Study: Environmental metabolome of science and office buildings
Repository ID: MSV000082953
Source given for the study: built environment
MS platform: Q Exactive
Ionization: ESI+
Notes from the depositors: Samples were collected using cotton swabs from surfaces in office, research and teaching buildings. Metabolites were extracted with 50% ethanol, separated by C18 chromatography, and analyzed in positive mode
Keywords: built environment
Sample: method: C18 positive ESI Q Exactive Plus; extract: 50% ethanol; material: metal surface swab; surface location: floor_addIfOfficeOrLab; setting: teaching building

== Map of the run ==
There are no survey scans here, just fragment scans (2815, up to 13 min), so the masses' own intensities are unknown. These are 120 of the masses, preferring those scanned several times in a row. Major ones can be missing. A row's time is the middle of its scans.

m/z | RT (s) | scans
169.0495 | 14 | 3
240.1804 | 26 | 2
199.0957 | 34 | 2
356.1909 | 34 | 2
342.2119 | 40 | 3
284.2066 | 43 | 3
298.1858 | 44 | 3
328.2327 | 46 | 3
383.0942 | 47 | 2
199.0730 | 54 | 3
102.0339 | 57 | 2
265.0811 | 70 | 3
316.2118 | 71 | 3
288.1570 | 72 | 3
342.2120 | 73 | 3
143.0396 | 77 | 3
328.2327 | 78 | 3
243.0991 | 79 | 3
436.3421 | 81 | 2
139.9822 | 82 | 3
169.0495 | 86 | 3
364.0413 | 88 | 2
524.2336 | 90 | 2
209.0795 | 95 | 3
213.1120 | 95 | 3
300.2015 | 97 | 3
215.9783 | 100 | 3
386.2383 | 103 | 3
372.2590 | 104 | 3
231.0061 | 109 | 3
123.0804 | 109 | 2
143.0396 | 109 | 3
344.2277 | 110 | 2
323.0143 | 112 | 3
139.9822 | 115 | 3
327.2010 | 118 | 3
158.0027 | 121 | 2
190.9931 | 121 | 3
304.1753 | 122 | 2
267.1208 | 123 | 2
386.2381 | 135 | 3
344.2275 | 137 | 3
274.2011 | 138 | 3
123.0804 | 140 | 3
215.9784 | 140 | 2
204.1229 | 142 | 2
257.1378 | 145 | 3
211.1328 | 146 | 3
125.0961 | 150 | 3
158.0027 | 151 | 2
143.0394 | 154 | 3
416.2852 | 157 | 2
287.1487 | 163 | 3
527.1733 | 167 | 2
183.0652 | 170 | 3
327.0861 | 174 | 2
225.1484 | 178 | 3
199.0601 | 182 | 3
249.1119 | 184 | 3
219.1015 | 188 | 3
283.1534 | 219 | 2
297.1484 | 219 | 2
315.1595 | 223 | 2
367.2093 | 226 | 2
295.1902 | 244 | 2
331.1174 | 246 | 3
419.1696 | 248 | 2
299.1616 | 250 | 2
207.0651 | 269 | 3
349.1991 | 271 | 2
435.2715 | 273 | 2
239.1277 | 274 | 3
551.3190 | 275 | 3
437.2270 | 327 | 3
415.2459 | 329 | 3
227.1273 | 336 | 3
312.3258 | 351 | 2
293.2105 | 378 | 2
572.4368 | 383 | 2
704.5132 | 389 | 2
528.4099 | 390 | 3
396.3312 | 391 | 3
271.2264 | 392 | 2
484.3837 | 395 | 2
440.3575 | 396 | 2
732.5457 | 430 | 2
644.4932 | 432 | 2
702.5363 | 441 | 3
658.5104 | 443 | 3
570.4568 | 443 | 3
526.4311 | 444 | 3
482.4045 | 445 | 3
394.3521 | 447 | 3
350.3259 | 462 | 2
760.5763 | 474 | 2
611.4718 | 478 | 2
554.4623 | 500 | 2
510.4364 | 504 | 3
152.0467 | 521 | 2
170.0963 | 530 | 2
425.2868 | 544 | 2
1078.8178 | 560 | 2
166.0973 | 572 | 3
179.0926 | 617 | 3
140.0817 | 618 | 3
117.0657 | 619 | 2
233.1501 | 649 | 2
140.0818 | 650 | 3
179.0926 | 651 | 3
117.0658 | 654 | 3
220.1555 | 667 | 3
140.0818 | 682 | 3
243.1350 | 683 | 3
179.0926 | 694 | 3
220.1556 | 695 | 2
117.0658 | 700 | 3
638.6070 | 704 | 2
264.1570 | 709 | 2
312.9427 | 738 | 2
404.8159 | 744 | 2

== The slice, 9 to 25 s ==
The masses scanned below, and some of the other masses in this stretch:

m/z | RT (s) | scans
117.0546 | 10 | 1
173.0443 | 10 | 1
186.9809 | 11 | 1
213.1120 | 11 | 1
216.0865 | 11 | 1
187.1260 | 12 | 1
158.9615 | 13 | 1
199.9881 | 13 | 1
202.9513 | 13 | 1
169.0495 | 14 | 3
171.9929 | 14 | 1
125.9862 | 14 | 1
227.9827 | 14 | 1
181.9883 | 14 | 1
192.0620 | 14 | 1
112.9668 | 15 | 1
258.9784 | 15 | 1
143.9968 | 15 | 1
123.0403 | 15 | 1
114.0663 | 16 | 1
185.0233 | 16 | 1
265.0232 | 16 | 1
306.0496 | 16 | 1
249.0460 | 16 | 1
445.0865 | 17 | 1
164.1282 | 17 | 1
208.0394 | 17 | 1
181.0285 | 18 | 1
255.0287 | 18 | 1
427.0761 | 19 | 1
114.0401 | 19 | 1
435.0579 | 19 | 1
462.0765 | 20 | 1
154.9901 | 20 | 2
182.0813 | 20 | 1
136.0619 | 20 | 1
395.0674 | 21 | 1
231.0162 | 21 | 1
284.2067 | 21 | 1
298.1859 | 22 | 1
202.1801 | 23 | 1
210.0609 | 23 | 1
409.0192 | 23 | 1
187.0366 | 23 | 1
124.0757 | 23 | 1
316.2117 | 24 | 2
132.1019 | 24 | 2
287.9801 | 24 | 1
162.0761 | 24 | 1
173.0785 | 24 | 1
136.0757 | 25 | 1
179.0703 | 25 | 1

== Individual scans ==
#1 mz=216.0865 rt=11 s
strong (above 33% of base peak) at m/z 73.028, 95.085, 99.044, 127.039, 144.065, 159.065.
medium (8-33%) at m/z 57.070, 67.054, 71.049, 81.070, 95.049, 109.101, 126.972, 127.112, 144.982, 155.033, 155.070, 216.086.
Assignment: Ion formula C9H14NO5+; adduct and structure open. Confidence 0.90.
Fragment ions: 57.070 C4H9+; 67.054 C5H7+; 71.049 C4H7O+; 73.028 C3H5O2+; 81.070 C6H9+; 95.049 C6H7O+; 95.085 C7H11+; 99.044 C5H7O2+; 109.101 C8H13+; 127.039 C6H7O3+ (loss of C3H7NO2); 155.033 C7H7O4+ (loss of C2H7NO); 155.070 C8H11O3+ (loss of CH3NO2); 159.065 C7H11O4+ (loss of C2H3NO); 216.086 precursor

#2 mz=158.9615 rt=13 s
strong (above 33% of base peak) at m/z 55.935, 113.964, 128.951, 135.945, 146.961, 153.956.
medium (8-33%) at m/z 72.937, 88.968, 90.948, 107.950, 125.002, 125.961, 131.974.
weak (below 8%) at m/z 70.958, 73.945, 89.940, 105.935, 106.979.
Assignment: Likely salt cluster ion. Confidence 0.80.

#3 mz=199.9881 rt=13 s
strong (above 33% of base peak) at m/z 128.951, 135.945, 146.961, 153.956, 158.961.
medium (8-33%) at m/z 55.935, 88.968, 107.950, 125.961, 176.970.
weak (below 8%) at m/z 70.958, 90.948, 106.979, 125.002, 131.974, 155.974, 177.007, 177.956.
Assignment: Likely inorganic or metal-containing ion. Confidence 0.80.

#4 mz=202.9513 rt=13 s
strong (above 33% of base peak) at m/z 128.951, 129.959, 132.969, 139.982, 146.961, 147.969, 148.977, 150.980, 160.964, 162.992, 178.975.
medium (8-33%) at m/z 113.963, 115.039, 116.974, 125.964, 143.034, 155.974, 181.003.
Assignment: Likely inorganic or metal-containing ion. Confidence 0.80.

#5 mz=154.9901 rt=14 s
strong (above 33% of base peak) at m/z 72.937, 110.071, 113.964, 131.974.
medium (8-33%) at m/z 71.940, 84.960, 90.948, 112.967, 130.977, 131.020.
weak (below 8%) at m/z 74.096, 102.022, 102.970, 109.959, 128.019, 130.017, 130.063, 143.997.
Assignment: Likely iron adduct ion: FeC4H7N2O+. This scan alone may not settle the call. Confidence 0.93.

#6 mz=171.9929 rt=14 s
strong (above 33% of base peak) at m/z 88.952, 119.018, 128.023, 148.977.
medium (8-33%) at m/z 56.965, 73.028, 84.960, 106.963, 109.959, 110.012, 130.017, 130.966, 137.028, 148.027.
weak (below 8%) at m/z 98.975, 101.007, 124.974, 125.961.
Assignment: Likely inorganic or metal-containing ion. This scan alone may not settle the call. Confidence 0.78.

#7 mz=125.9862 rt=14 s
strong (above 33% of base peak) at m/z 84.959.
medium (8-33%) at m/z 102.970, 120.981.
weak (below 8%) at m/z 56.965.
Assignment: Likely calcium adduct ion: CaC3H4NO2+. Confidence 0.65.

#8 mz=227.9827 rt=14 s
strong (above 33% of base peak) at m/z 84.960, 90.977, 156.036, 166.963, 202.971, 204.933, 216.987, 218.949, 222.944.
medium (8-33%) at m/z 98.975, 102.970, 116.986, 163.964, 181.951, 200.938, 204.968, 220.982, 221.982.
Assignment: Likely inorganic or metal-containing ion. This scan alone may not settle the call. Confidence 0.78.

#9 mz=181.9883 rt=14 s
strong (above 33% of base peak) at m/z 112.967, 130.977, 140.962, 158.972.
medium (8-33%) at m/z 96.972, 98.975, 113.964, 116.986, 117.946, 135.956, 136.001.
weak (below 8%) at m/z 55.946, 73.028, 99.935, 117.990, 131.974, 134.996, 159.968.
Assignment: Likely inorganic or metal-containing ion. Confidence 0.80.

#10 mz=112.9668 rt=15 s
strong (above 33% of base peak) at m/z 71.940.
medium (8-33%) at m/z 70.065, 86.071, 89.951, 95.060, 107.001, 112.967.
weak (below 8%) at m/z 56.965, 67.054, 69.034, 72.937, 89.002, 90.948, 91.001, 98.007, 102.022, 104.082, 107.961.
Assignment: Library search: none. Formula: undetermined.

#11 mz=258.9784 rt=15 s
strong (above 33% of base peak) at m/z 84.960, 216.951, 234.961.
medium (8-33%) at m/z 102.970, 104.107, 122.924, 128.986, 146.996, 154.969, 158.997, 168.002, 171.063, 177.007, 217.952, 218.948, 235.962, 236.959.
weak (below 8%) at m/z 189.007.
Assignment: Likely metal adduct ion. Confidence 0.52.

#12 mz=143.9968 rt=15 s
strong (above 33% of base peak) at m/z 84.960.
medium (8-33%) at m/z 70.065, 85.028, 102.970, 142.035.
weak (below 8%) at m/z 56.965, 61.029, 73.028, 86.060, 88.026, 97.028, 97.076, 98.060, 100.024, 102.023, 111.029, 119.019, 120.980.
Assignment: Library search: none. Formula: undetermined.

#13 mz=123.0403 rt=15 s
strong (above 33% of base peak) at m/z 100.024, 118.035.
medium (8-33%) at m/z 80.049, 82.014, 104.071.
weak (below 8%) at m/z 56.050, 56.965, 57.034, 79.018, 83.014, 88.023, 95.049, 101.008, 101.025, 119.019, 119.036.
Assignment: Likely magnesium adduct ion: MgC4H7N2O+. Confidence 0.82.

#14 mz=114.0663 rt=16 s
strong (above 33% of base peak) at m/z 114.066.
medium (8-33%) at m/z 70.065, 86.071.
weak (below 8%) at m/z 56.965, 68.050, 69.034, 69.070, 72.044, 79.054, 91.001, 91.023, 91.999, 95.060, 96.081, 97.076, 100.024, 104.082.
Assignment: Ion formula C4H8N3O+; adduct and structure open. This scan alone may not settle the call.

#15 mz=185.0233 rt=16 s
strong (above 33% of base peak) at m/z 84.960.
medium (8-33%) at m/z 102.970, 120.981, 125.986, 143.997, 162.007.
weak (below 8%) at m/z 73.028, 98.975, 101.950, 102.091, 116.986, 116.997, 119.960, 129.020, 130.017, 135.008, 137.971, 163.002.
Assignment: Likely calcium adduct ion: CaC5H9N2O3+. Confidence 0.72.

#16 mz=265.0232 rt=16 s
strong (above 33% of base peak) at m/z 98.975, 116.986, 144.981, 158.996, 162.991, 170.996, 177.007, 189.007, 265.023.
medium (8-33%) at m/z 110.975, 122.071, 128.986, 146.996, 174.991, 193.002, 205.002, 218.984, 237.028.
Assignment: Likely calcium adduct ion: CaC7H13O8+. Confidence 0.97.

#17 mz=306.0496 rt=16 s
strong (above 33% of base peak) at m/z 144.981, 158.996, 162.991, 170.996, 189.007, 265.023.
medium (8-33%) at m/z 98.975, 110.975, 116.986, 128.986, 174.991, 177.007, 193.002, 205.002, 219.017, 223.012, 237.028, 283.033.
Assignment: Likely metal adduct ion. Confidence 0.81.

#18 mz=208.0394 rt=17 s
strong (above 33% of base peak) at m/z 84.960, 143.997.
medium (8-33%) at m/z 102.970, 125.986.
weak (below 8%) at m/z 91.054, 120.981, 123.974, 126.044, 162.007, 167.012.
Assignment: Likely calcium adduct ion: CaC7H10N3O2+. Confidence 0.80.

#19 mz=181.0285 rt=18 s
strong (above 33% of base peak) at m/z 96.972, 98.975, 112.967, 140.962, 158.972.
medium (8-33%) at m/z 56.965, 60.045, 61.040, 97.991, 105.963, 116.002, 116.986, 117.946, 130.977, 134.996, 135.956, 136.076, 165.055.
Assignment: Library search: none. Formula: undetermined. Mass differences fit C5H8 to 112.967. By mass alone: 60.045 C2H6NO+.

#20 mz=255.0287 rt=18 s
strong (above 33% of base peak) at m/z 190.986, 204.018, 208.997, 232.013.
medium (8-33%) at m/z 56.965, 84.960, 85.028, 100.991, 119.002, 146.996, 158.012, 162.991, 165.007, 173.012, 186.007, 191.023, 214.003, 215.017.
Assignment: Likely calcium adduct ion: CaC8H11N2O5+. Confidence 0.62.

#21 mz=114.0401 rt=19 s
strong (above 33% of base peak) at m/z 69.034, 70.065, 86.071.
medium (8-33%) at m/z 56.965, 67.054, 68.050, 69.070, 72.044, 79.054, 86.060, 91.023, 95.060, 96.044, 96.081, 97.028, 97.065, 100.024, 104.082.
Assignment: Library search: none. Formula: undetermined.

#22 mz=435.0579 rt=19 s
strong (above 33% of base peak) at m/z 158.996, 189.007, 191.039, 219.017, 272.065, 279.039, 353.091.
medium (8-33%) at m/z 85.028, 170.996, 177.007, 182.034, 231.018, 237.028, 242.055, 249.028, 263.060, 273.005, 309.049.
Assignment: Likely metal adduct ion. Confidence 0.56.

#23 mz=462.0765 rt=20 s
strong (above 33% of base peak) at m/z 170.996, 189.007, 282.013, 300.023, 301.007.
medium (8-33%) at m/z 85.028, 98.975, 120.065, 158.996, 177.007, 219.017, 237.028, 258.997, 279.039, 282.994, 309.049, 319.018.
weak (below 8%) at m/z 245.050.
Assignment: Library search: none. Formula: undetermined. Mass differences fit C6H10O5 to 300.023, C6H12O6 to 282.013. By mass alone: 120.065 C4H10NO3+, 85.028 C4H5O2+.

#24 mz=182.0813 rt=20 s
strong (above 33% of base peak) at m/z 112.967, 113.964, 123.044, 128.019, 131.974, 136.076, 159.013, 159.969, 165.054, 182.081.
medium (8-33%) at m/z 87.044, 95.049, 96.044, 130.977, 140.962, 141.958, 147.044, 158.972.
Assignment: [M+H]+ of C9H11NO3, probably Tyrosine, NC(Cc1ccc(O)cc1)C(=O)O. Much of the strong signal is not assigned to this ion.

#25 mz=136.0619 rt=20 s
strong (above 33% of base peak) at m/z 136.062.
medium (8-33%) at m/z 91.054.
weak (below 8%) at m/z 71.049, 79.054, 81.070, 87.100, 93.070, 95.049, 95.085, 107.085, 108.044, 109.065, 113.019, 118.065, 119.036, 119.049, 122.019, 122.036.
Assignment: Best ion formula, uncertain: C5H6N5+.

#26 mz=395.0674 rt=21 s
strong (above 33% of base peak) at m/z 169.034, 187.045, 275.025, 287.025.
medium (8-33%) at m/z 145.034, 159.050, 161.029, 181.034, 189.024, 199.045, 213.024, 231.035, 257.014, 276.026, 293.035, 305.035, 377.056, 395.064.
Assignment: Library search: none. Tentative formulas, best first: C18H16N2NaO5S+, score 0.16. Mass differences fit H2O to 377.056.

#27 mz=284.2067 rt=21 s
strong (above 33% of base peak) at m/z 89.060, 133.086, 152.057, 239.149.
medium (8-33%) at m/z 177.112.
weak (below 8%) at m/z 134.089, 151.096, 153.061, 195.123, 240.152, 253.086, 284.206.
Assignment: Best ion formula, uncertain: C12H30NO6+. Confidence 0.58.
Possible structures for C12H26O6 [M+NH4]+ (probability): 3,6,9,12,15-Pentaoxaheptadecan-1-ol, CCOCCOCCOCCOCCOCCO 0.26; something else 0.74
Fragment ions: 89.060 C4H9O2+; 133.086 C6H13O3+; 151.096 C6H15O4+; 239.149 C10H23O6+ (loss of C2H7N); 284.206 precursor

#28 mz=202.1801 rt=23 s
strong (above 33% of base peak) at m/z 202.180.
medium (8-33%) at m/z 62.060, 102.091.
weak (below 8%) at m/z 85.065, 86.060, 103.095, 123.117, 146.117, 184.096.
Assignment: [M+H]+ of C11H23NO2, probably 4-Hydroxy-1-(2-hydroxyethyl)-2,2,6,6-tetramethylpiperidine, CC1(C)CC(O)CC(C)(C)N1CCO. Confidence 0.78.
Possible structures for C11H23NO2 [M+H]+ (probability): 4-Hydroxy-1-(2-hydroxyethyl)-2,2,6,6-tetramethylpiperidine, CC1(C)CC(O)CC(C)(C)N1CCO 0.78; 1-(2-hydroxyethyl)-2,2,5,6-tetramethylpiperidin-4-ol, CC1C(O)CC(C)(C)N(CCO)C1C 0.04; 1-(2-hydroxyethyl)-2,2,5,5-tetramethylpiperidin-4-ol, CC1(C)CN(CCO)C(C)(C)CC1O 0.04; something else 0.14
Fragment ions: 62.060 C2H8NO+; 85.065 C5H9O+; 102.091 C5H12NO+; 123.117 C9H15+; 146.117 C7H16NO2+ (loss of C4H8); 202.180 precursor

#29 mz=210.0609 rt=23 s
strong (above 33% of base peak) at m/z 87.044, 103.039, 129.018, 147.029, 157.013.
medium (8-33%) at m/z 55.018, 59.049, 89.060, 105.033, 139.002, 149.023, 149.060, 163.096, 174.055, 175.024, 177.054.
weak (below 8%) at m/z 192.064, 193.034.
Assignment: Tentatively Citric acid, O=C(O)CC(O)(CC(=O)O)C(=O)O or a related isomer (C6H8O7, [M+NH4]+). Confidence 0.63.
Possible structures for C6H8O7 [M+NH4]+ (probability): Citric acid, O=C(O)CC(O)(CC(=O)O)C(=O)O 0.26; something else 0.74
Fragment ions: 55.018 C3H3O+; 59.049 C3H7O+; 87.044 C4H7O2+; 89.060 C4H9O2+; 103.039 C4H7O3+; 129.018 C5H5O4+; 147.029 C5H7O5+ (loss of CH5NO2); 157.013 C6H5O5+ (loss of 2 H2O + NH3); 175.024 C6H7O6+ (loss of H2O + NH3); 193.034 C6H9O7+ (loss of NH3)

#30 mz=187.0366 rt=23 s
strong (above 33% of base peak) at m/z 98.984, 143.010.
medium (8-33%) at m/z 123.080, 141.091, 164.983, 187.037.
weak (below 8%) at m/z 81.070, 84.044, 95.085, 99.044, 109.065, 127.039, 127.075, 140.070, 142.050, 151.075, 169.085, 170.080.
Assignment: Best ion formula, uncertain: C9H8NaO3+. Another ion of the same compound would help confirm this. Confidence 0.63.
Fragment ions: 99.044 C5H7O2+ (loss of C4HNaO); 143.010 C7H4NaO2+ (loss of C2H4O); 187.037 precursor

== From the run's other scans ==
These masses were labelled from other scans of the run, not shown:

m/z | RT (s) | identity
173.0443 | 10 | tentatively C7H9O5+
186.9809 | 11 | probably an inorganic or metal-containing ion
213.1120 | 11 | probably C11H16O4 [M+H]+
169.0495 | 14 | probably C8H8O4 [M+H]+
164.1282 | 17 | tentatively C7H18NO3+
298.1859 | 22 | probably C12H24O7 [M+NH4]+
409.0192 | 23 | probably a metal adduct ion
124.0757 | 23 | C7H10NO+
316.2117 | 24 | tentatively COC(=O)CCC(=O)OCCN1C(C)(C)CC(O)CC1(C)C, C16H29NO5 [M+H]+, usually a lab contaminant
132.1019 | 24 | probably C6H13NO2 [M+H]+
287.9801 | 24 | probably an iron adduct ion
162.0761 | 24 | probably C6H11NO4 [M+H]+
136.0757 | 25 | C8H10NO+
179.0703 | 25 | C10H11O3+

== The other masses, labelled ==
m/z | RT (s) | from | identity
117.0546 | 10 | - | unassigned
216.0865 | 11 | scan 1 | C9H14NO5+
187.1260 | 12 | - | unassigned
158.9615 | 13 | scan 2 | probably a salt cluster ion
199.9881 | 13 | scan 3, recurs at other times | probably an inorganic or metal-containing ion (perhaps background, or a peak's tail)
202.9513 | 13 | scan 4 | probably an inorganic or metal-containing ion
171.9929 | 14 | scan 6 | probably an inorganic or metal-containing ion
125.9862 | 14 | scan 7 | probably a calcium adduct ion
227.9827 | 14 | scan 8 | probably an inorganic or metal-containing ion
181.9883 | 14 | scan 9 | probably an inorganic or metal-containing ion
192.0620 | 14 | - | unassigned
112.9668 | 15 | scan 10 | unassigned
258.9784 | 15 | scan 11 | probably a metal adduct ion
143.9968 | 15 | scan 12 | unassigned
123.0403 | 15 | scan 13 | probably a magnesium adduct ion
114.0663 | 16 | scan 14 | probably C4H8N3O+
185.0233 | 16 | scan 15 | probably a calcium adduct ion
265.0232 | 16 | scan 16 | probably a calcium adduct ion
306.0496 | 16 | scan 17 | probably a metal adduct ion
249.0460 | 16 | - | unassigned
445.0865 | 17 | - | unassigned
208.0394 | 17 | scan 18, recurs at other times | probably a calcium adduct ion (perhaps background, or a peak's tail)
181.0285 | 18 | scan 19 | unassigned
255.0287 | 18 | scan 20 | probably a calcium adduct ion
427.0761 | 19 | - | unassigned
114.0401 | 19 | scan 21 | unassigned
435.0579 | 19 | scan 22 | probably a metal adduct ion
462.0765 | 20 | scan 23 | unassigned
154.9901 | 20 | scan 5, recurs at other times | probably an iron adduct ion (perhaps background, or a peak's tail)
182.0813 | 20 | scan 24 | likely Tyrosine, C9H11NO3 [M+H]+ (the spectrum may be mixed)
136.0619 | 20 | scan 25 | tentatively C5H6N5+
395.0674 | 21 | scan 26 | unassigned
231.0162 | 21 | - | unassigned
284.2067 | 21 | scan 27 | tentatively C12H30NO6+
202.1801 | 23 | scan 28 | likely 4-Hydroxy-1-(2-hydroxyethyl)-2,2,6,6-tetramethylpiperidine, C11H23NO2 [M+H]+, usually a lab contaminant
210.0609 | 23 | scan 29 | tentatively Citric acid or an isomer, C6H8O7 [M+NH4]+
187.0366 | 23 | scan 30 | tentatively C9H8NaO3+
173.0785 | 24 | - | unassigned